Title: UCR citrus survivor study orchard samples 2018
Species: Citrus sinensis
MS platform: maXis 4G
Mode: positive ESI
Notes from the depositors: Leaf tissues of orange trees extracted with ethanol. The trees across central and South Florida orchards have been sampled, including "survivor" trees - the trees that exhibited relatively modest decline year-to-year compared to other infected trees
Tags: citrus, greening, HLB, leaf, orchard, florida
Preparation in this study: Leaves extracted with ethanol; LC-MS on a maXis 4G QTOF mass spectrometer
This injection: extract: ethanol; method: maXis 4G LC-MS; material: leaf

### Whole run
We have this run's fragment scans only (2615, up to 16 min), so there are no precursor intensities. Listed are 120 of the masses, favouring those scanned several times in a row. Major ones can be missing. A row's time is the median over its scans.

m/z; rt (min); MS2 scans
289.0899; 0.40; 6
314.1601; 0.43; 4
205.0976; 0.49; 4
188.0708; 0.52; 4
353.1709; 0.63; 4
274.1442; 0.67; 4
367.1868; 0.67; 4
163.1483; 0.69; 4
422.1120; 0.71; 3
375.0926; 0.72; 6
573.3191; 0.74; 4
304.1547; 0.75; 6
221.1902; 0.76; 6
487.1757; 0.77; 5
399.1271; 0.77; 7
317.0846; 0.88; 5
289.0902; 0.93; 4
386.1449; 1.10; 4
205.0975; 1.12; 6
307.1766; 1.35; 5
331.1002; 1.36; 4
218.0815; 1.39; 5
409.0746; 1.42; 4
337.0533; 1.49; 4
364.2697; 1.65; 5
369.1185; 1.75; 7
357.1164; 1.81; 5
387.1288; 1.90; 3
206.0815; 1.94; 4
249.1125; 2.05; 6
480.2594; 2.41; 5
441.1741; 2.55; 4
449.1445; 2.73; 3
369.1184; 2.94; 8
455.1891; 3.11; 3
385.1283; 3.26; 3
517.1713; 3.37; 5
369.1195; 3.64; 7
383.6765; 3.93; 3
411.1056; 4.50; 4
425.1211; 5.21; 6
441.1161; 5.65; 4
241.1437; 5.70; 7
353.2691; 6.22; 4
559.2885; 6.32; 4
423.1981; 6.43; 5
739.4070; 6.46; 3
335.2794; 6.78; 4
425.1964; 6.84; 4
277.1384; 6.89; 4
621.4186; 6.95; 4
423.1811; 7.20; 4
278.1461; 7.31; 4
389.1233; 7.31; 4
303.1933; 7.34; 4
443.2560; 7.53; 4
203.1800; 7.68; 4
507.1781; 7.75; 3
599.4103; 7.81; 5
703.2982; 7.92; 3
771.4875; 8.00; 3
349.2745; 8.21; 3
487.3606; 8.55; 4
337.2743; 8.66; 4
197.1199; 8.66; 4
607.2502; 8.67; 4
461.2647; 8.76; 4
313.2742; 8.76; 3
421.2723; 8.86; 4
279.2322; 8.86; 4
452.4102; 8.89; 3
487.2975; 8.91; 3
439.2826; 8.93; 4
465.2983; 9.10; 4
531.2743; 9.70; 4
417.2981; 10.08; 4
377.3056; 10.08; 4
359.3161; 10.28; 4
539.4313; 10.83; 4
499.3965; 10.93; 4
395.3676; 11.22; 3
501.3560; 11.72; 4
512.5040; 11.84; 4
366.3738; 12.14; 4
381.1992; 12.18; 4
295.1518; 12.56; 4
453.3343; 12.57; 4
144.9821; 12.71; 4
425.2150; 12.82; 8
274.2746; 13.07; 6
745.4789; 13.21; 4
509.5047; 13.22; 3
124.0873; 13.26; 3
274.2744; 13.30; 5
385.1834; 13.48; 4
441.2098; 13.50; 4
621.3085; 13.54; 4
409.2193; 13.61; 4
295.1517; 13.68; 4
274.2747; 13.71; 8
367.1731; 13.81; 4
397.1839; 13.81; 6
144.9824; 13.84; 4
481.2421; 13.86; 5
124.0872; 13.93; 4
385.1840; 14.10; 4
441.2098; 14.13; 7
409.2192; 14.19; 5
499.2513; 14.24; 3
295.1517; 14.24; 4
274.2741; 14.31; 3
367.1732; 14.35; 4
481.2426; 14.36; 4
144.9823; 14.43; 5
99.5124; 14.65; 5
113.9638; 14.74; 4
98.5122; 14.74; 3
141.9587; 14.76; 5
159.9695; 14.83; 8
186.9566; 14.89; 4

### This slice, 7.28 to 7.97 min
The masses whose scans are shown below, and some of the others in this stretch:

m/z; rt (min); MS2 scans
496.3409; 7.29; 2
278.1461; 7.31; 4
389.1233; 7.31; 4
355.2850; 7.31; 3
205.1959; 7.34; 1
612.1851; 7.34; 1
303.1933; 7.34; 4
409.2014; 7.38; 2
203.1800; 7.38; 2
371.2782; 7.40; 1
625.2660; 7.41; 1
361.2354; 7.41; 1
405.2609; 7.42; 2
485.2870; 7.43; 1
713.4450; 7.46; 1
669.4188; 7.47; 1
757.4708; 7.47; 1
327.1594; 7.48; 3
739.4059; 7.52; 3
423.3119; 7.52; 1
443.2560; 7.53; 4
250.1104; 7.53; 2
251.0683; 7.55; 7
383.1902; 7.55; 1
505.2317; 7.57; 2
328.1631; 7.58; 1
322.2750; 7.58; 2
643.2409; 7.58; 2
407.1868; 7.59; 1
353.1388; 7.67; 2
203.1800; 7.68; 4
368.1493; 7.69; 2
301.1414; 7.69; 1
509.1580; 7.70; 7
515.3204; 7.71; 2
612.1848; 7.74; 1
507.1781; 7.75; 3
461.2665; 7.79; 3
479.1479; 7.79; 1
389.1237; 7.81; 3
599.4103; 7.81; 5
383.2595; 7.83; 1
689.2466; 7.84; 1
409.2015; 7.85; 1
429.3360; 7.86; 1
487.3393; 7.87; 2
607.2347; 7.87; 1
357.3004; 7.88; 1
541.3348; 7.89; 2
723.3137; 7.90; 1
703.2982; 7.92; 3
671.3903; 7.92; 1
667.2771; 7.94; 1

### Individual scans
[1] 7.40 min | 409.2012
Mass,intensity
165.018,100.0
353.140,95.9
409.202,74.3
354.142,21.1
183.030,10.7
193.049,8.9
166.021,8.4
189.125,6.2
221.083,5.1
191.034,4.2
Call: C25H29O5+; most likely C25H28O5 as [M+H]+. No structure assigned. Class: Flavonoids.
Chance of each structure for C25H28O5 [M+H]+:
  CC(C)=CCc1cc(C2COc3cc(O)c(CC=C(C)C)c(O)c3C2=O)ccc1O (15%)
  Euchrenone a16, CC(C)=CCc1c(O)cc(O)c2c1OC(c1ccc3c(c1)CCC(C)(C)O3)CC2=O (7%)
  Euchrestaflavanone A, CC(C)=CCc1cc(C2CC(=O)c3c(O)cc(O)c(CC=C(C)C)c3O2)ccc1O (7%)
  other (71%)
Peak assignments:
  409.202: precursor
  353.140: C21H21O5+ loss of C4H8
  193.049: C10H9O4+
  191.034: C10H7O4+
  183.030: C8H7O5+
  165.018: C8H5O4+

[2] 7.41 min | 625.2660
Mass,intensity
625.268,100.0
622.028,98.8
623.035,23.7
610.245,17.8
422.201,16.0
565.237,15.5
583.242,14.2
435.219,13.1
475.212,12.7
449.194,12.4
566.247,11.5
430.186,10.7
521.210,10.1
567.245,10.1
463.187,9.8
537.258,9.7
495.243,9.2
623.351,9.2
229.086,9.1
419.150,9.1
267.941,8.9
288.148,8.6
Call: Ion formula probably C35H37N4O7+. This scan alone may not settle the call.

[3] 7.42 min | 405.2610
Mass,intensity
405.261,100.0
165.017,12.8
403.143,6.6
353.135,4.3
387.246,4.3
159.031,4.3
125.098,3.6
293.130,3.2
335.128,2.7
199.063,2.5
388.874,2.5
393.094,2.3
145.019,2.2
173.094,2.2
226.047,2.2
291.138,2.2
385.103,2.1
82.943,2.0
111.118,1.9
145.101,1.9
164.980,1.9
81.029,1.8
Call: Ion formula probably C22H38NaO5+. This scan alone may not settle the call.

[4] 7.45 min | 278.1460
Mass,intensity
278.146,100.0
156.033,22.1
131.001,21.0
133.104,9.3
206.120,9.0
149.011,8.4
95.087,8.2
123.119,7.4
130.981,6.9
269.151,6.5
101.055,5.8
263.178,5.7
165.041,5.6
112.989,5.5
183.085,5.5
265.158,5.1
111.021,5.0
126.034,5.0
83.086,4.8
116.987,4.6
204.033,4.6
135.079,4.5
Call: Fragments with one fitting formula: 83.086 C6H11+.

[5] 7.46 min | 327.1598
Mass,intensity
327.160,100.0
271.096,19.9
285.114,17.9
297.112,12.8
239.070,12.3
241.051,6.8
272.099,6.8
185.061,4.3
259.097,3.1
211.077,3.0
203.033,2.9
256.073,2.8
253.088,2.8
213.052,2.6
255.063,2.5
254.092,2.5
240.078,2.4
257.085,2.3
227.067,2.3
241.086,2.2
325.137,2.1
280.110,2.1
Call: C20H23O4+; most likely C20H22O4 as [M+H]+. No structure assigned. This scan alone may not settle the call.
Chance of each structure for C20H22O4 [M+H]+:
  Dentatin, C=CC(C)(C)c1c2c(c(OC)c3ccc(=O)oc13)C=CC(C)(C)O2 (8%)
  C=CC(C)(C)c1c(OC)c2c(c3ccc(=O)oc13)OC(C)(C)C=C2 (4%)
  other (88%)
Peak assignments:
  327.160: precursor
  297.112: C18H17O4+ loss of C2H6
  280.110: C18H16O3+•
  271.096: C16H15O4+ loss of C4H8
  259.097: C15H15O4+ loss of C5H8
  256.073: C15H12O4+•
  241.086: C15H13O3+ loss of C5H10O
  240.078: C15H12O3+•
  239.070: C15H11O3+ loss of C5H12O
  203.033: C11H7O4+ loss of C9H16

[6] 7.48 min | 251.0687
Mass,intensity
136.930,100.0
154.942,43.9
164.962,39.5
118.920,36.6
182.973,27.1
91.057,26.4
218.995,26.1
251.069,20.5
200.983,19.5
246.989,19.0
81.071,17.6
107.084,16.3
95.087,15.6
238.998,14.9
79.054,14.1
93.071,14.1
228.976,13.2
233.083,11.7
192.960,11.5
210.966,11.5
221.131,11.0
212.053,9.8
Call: Ion formula probably C14H12NaO3+. This ion alone may not settle the call. Much of the strong signal is not assigned to this ion.

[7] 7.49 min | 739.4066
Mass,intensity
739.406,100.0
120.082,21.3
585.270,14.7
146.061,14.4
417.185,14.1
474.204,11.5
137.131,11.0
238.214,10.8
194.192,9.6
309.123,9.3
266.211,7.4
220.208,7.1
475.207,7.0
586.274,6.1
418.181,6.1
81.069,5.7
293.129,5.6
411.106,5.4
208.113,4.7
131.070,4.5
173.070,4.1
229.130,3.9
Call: Fragments with one fitting formula: 131.070 C6H11O3+, 81.069 C6H9+.

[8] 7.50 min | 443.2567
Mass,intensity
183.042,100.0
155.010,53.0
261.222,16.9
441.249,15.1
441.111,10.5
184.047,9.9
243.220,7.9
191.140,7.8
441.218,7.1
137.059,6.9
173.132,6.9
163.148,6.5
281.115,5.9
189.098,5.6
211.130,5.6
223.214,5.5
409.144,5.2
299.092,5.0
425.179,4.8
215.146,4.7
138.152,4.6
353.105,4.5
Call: Ion formula probably C23H40O6P+. This ion alone may not settle the call.
Peak assignments:
  281.115: C11H22O6P+ loss of C12H18
  261.222: C18H29O+ loss of C5H11O5P
  183.042: C5H12O5P+
  173.132: C13H17+
  163.148: C12H19+
  155.010: C3H8O5P+
  137.059: C8H9O2+

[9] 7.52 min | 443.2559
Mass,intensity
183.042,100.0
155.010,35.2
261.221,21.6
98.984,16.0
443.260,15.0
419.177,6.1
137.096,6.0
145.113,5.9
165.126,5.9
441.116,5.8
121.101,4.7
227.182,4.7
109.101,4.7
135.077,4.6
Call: Ion formula probably C23H40O6P+. This ion alone may not settle the call.
Peak assignments:
  443.260: precursor
  261.221: C18H29O+ loss of C5H11O5P
  183.042: C5H12O5P+
  155.010: C3H8O5P+
  137.096: C9H13O+
  121.101: C9H13+
  109.101: C8H13+
  98.984: H4O4P+

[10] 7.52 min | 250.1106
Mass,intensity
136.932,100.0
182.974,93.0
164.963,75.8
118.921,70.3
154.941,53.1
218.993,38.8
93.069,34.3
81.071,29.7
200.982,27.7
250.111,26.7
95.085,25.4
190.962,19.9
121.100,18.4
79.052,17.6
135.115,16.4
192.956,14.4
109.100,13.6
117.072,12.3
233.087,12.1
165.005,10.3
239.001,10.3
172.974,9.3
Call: Ion formula probably C9H17N5NaS+. This scan alone may not settle the call. Much of the strong signal is not assigned to this ion.

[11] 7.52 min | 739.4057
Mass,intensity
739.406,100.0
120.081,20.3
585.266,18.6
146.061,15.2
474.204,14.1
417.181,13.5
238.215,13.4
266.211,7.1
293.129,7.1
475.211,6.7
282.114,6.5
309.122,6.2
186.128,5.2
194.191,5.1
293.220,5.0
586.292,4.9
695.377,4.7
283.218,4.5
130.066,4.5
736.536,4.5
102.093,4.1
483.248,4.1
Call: Fragments with one fitting formula: 130.066 C9H8N+, 120.081 C8H10N+. Possible markers: 130.066 (indole methylene), 120.081 (phenylalanine immonium).

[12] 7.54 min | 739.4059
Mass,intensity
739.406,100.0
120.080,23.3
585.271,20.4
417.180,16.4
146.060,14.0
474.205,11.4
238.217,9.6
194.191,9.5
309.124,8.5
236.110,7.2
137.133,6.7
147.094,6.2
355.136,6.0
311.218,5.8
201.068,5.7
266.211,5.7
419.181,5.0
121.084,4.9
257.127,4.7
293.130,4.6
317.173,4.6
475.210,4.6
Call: Fragments with one fitting formula: 137.133 C10H17+.

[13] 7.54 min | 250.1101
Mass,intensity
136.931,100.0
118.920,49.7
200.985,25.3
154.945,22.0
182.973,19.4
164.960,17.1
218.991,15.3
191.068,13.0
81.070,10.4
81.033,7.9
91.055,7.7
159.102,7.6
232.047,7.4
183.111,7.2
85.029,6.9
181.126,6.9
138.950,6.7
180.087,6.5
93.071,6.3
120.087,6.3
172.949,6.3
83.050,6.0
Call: Ion formula probably C9H17N5NaS+. Much of the strong signal is not assigned to this ion.

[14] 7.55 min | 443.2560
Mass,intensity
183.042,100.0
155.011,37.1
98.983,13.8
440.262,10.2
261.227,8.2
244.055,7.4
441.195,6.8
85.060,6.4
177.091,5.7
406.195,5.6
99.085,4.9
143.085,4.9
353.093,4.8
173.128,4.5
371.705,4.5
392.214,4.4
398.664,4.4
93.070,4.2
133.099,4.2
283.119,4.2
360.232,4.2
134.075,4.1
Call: Ion formula probably C23H40O6P+. This ion alone may not settle the call.
Peak assignments:
  183.042: C5H12O5P+
  177.091: C11H13O2+
  155.011: C3H8O5P+
  143.085: C11H11+
  93.070: C7H9+

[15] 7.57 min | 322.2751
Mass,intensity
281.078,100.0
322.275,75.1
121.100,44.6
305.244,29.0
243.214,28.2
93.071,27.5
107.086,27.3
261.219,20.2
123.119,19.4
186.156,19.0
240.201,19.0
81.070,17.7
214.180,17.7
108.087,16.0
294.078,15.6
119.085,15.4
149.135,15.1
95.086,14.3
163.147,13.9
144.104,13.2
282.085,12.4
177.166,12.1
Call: Ion formula probably C20H36NO2+. Much of the strong signal is not assigned to this ion.

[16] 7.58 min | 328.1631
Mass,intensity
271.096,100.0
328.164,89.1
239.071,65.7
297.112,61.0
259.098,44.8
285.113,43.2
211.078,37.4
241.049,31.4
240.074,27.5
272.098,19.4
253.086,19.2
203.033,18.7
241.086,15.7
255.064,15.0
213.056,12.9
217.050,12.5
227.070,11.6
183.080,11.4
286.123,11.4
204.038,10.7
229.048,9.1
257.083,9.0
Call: Probably not a sample metabolite as such: calcium adduct ion, CaC15H30NO2S+.

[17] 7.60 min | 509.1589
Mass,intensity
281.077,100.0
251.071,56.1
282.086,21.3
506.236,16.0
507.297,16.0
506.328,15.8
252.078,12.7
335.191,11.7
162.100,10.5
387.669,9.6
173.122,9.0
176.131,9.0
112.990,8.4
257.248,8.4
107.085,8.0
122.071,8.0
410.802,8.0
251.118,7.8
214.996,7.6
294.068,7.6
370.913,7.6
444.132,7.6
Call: Fragments with one fitting formula: 122.071 C6H8N3+, 107.085 C8H11+.

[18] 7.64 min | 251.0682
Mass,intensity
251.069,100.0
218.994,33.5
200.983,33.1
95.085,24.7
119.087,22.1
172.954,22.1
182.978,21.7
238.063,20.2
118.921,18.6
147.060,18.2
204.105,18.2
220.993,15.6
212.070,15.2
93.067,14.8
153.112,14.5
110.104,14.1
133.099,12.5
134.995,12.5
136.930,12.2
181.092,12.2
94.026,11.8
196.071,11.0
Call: No confident match or formula.

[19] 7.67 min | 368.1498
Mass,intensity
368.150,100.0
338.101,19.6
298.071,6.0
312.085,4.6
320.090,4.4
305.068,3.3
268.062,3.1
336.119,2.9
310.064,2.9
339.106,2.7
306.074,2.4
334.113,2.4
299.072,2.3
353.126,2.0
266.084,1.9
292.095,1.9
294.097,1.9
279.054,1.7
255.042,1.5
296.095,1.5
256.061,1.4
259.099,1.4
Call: C21H22NO5+; most likely C21H21NO5 as [M+H]+. No structure assigned.

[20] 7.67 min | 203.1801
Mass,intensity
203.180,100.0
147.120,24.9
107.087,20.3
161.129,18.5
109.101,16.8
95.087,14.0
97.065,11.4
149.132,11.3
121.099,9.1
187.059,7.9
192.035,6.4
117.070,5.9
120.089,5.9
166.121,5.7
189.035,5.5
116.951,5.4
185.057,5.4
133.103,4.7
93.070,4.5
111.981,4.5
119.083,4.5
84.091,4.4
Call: Ion formula probably C15H23+.

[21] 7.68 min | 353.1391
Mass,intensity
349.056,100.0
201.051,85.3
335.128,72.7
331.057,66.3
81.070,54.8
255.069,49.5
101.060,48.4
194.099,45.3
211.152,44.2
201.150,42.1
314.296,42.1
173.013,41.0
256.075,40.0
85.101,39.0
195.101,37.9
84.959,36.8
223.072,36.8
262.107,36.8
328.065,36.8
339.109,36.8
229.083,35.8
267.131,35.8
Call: Ion formula probably C21H21O5+. This scan alone may not settle the call. Much of the strong signal is not assigned to this ion.

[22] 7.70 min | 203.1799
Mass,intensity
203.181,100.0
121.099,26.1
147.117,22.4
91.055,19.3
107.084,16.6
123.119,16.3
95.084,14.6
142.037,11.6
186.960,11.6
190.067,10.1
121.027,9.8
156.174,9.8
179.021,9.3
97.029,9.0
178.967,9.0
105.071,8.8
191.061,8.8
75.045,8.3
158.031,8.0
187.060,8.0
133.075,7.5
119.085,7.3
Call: Ion formula probably C15H23+.

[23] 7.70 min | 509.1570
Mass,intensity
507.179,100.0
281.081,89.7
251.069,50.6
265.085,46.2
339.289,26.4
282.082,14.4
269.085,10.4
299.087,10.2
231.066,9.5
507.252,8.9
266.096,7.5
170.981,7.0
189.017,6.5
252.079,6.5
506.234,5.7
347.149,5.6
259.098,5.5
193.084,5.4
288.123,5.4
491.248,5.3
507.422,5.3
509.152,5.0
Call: Reads as metal adduct ion.

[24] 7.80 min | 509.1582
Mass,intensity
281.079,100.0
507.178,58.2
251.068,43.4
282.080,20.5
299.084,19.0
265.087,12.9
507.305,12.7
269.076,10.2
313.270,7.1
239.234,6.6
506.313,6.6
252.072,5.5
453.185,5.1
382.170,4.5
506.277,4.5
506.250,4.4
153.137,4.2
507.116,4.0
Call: Reads as metal adduct ion.

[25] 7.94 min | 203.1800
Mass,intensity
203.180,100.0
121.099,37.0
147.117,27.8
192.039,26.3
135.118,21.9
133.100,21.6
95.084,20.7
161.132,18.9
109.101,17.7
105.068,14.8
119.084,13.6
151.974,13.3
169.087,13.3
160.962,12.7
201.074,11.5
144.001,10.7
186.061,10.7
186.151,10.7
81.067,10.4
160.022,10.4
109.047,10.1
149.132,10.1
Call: Ion formula C15H23+; adduct and structure open. Much of the strong signal is not assigned to this ion.

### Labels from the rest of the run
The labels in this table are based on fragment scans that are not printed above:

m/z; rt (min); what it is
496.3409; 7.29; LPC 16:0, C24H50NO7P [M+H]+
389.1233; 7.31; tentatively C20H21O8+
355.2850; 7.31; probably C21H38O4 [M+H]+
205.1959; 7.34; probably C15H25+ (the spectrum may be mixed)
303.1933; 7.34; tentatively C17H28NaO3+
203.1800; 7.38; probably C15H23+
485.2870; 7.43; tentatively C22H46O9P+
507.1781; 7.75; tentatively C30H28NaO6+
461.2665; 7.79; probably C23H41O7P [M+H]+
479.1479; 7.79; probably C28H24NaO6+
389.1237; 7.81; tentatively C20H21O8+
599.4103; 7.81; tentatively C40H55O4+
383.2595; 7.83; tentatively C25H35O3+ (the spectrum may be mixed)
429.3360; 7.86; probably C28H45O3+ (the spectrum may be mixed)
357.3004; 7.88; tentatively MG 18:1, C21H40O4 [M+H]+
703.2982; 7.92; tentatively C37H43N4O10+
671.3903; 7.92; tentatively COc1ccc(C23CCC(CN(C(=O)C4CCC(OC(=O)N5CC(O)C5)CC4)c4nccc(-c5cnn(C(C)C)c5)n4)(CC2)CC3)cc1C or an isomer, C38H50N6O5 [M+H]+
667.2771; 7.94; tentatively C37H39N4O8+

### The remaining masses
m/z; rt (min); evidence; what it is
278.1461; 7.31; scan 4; unknown
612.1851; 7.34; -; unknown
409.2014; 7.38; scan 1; probably C25H28O5 [M+H]+
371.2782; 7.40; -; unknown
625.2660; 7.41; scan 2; tentatively C35H37N4O7+
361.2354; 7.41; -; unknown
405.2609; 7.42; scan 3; tentatively C22H38NaO5+
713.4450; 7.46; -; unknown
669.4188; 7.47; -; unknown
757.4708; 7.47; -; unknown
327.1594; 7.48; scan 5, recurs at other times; probably C20H22O4 [M+H]+ (perhaps background, or a peak's tail)
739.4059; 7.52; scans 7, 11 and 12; unknown
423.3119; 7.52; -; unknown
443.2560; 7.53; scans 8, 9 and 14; tentatively C23H40O6P+
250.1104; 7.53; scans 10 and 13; tentatively C9H17N5NaS+ (the spectrum may be mixed)
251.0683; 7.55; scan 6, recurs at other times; tentatively C14H12NaO3+ (the spectrum may be mixed) (perhaps background, or a peak's tail)
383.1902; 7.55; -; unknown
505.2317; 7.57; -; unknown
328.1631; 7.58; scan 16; probably a calcium adduct ion
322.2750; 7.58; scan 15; tentatively C20H36NO2+ (the spectrum may be mixed)
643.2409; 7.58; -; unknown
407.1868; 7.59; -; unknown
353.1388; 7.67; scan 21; tentatively C21H21O5+ (the spectrum may be mixed)
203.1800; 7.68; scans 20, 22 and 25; tentatively C15H23+
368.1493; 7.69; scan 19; probably C21H21NO5 [M+H]+
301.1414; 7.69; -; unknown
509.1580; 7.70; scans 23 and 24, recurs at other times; probably a metal adduct ion (perhaps background, or a peak's tail)
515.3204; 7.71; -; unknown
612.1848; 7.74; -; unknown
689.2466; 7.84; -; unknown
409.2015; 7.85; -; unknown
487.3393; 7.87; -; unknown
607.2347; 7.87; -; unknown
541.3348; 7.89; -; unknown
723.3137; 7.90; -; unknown